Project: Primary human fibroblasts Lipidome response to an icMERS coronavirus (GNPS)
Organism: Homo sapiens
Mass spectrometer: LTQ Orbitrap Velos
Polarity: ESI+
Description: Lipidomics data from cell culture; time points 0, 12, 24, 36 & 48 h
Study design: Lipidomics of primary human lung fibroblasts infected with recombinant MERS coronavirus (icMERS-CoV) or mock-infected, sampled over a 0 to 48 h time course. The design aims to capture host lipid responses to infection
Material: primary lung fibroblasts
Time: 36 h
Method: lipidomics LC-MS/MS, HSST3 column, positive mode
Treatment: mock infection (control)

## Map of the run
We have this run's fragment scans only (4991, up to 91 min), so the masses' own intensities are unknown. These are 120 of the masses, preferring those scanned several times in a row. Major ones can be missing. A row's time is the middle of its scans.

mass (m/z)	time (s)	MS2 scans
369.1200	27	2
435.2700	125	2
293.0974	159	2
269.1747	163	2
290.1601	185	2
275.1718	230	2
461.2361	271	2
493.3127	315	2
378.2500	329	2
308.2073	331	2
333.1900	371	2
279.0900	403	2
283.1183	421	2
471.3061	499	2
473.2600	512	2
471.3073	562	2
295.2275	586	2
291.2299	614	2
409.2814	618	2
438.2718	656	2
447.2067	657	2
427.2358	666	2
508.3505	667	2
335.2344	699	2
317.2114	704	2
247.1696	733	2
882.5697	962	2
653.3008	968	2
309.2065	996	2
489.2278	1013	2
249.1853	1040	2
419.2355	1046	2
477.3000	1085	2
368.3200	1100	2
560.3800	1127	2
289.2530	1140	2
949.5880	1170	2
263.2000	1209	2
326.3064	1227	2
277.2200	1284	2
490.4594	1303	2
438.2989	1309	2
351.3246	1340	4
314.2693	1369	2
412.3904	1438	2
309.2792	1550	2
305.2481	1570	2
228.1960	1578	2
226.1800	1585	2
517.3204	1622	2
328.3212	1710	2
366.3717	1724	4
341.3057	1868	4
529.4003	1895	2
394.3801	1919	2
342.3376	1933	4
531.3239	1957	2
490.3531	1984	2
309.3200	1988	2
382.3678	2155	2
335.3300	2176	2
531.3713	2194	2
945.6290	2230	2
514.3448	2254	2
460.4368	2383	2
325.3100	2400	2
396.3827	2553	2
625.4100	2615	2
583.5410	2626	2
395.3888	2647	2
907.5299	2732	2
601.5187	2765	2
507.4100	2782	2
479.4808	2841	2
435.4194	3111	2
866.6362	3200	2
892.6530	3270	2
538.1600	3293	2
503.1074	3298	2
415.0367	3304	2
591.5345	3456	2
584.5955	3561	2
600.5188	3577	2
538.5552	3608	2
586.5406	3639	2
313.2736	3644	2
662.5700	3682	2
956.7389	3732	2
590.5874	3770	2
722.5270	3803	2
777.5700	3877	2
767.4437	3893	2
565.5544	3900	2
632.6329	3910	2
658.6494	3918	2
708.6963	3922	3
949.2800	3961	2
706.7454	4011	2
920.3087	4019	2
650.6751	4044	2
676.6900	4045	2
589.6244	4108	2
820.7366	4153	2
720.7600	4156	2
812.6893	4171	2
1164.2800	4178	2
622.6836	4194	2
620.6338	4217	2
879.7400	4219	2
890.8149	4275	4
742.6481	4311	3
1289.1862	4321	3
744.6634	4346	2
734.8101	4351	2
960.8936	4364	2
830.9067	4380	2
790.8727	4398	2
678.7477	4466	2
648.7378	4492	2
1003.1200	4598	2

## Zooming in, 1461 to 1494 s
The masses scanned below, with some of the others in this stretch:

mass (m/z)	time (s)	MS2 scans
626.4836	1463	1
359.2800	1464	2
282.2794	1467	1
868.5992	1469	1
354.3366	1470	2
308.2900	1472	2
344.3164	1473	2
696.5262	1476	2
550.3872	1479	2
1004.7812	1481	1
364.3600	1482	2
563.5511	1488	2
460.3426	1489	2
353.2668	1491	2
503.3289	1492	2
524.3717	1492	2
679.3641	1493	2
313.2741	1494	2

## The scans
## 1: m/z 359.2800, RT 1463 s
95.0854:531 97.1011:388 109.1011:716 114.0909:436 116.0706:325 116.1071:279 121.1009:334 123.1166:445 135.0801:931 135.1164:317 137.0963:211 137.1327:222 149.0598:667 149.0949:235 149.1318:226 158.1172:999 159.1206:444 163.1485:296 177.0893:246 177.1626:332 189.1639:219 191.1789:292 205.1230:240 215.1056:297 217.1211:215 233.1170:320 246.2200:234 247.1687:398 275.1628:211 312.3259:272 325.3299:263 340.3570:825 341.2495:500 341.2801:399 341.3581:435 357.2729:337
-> Low-mass fragments fit 149.1318 C11H17+, 137.1327 C10H17+, 135.1164 C10H15+, 123.1166 C9H15+, 121.1009 C9H13+, 116.0706 C5H10NO2+, 109.1011 C8H13+, 97.1011 C7H13+, 95.0854 C7H11+.

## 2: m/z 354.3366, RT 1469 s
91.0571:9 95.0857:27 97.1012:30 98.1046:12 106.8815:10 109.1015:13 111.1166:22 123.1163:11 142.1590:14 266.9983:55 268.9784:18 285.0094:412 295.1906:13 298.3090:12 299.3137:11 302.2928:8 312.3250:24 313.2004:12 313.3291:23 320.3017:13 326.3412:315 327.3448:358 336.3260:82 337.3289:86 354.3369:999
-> Tentative composition C22H44NO2+. A better scan would help confirm this.

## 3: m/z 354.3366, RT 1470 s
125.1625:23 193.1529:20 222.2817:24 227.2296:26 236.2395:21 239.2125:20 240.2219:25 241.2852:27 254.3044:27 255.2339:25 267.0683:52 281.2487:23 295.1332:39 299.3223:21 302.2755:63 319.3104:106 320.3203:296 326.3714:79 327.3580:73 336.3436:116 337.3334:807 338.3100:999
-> Tentative composition C22H44NO2+. Much of the strong signal is not assigned to this ion.

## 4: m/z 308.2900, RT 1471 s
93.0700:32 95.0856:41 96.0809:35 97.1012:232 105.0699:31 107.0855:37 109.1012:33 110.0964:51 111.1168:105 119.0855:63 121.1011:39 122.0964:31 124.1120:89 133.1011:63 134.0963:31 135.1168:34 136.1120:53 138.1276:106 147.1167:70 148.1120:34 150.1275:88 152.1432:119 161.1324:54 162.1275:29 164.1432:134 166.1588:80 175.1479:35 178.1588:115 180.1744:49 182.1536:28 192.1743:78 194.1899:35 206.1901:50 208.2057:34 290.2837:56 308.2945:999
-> Low-mass fragments fit 107.0855 C8H11+, 105.0699 C8H9+, 97.1012 C7H13+, 96.0809 C6H10N+, 95.0856 C7H11+, 93.0700 C7H9+.

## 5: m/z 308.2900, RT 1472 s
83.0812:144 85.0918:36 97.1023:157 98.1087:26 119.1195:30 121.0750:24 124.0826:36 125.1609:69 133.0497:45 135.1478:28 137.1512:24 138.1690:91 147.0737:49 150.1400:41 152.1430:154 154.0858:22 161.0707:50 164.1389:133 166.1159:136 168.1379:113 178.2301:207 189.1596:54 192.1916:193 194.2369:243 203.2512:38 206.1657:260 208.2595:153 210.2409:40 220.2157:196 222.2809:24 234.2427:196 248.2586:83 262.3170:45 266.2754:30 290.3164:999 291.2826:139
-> Low-mass fragments fit 164.1389 C6H18N3O2+, 97.1023 C7H13+.

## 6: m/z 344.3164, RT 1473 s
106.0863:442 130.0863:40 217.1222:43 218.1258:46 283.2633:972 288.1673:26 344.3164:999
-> Tentatively N,N-bis(2-hydroxyethyl)hexadecanamide, CCCCCCCCCCCCCCCC(=O)N(CCO)CCO or a related isomer (C20H41NO3, [M+H]+).
Peaks: 344.3164 = C20H42NO3+ (precursor); 283.2633 = C18H35O2+ loss of C2H7NO; 130.0863 = C6H12NO2+; 106.0863 = C4H12NO2+

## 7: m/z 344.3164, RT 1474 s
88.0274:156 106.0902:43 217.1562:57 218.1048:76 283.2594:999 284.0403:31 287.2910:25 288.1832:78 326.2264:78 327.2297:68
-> Tentative composition C20H42NO3+. Much of the strong signal is not assigned to this ion.

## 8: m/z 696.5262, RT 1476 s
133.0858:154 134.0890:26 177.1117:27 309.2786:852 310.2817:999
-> Composition C36H74NO11+; not identified further.
Peaks: 309.2786 = C20H37O2+; 133.0858 = C6H13O3+

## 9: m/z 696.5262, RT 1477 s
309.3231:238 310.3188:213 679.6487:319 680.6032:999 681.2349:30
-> Composition C36H74NO11+; not identified further. A better scan would help confirm this. Much of the strong signal is not assigned to this ion.

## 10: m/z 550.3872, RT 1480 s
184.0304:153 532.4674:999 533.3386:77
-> Tentative composition C28H57NO7P+. Much of the strong signal is not assigned to this ion.

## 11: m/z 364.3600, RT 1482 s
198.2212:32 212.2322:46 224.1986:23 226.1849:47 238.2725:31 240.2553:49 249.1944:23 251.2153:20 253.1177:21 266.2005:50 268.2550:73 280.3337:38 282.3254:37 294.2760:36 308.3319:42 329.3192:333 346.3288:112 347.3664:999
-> Composition C24H46NO+; not identified further. A better scan would help confirm this. Much of the strong signal is not assigned to this ion.

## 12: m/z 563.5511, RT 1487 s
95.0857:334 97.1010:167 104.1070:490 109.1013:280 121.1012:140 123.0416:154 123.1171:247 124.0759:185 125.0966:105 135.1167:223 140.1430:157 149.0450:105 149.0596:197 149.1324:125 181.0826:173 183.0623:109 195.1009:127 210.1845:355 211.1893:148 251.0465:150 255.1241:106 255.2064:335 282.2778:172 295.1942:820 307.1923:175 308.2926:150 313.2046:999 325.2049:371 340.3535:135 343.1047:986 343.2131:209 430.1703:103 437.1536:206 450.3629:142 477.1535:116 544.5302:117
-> Low-mass fragments fit 149.1324 C11H17+, 140.1430 C9H18N+, 135.1167 C10H15+, 125.0966 C8H13O+, 123.1171 C9H15+, 121.1012 C9H13+, 109.1013 C8H13+, 104.1070 C5H14NO+, 97.1010 C7H13+, 95.0857 C7H11+.

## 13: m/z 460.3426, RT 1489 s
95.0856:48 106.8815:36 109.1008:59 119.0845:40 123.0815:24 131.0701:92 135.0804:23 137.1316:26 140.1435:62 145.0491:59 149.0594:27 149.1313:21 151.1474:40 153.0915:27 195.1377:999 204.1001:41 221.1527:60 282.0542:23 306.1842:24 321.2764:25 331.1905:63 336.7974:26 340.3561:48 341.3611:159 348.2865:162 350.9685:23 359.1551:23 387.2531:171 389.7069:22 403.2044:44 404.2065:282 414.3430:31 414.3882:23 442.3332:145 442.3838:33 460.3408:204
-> Tentative composition C28H46NO4+.
Peaks: 460.3408 = C28H46NO4+ (precursor); 442.3332 = C28H44NO3+ loss of H2O; 387.2531 = C24H35O4+ loss of C4H11N; 331.1905 = C20H27O4+; 221.1527 = C14H21O2+; 195.1377 = C12H19O2+; 145.0491 = C6H9O4+; 140.1435 = C9H18N+; 131.0701 = C6H11O3+; 119.0845 = C9H11+; 109.1008 = C8H13+; 95.0856 = C7H11+

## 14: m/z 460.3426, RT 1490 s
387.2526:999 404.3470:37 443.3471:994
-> Tentative composition C28H46NO4+.
Peaks: 387.2526 = C24H35O4+ loss of C4H11N

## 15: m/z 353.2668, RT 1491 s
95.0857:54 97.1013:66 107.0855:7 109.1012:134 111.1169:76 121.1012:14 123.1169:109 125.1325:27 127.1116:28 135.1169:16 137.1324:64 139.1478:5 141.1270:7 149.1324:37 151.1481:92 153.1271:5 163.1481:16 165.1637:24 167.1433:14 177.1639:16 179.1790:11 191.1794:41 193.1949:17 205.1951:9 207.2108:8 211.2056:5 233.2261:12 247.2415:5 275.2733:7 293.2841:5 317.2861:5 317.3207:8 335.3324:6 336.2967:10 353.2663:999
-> Low-mass fragments fit 165.1637 C12H21+, 163.1481 C12H19+, 151.1481 C11H19+, 149.1324 C11H17+, 137.1324 C10H17+, 135.1169 C10H15+, 125.1325 C9H17+, 123.1169 C9H15+, 121.1012 C9H13+, 111.1169 C8H15+, 109.1012 C8H13+, 107.0855 C8H11+, 97.1013 C7H13+, 95.0857 C7H11+. Formula candidates: C21H37O4+, score 0.48.

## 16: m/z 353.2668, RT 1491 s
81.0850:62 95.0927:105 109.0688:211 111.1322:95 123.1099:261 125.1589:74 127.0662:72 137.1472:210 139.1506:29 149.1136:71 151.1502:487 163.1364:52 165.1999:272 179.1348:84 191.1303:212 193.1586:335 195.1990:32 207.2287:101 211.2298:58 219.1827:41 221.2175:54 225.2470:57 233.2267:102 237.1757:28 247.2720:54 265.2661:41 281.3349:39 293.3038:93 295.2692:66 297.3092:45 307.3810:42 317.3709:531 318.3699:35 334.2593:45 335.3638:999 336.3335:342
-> Tentative composition C19H38NaO4+. Another ion of the same compound would help confirm this.

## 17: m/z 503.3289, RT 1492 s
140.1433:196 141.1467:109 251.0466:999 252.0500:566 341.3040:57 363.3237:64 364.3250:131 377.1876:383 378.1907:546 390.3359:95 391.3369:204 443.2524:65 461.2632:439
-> Tentative composition C30H48O4P+.

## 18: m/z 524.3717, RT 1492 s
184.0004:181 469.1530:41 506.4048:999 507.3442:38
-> Composition C26H55NO7P+; not identified further. Much of the strong signal is not assigned to this ion.

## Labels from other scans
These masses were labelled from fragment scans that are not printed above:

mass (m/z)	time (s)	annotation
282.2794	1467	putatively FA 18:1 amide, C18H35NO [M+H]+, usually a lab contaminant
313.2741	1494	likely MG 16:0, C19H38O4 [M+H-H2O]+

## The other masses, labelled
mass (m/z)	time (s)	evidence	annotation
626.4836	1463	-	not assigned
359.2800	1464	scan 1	not assigned
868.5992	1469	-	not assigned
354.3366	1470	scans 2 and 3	tentatively C22H44NO2+
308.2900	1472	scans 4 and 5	not assigned
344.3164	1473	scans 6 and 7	tentatively N,N-bis(2-hydroxyethyl)hexadecanamide or an isomer, C20H41NO3 [M+H]+, usually a lab contaminant
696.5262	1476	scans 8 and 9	C36H74NO11+
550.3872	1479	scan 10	tentatively C28H57NO7P+ (the spectrum may be mixed)
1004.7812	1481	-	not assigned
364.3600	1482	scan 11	probably C24H46NO+ (the spectrum may be mixed)
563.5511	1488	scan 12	not assigned
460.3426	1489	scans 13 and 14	tentatively C28H46NO4+
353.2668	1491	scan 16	tentatively C19H38NaO4+
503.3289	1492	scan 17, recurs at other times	tentatively C30H48O4P+ (perhaps background, or a peak's tail)
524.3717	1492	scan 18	probably C26H55NO7P+ (the spectrum may be mixed)
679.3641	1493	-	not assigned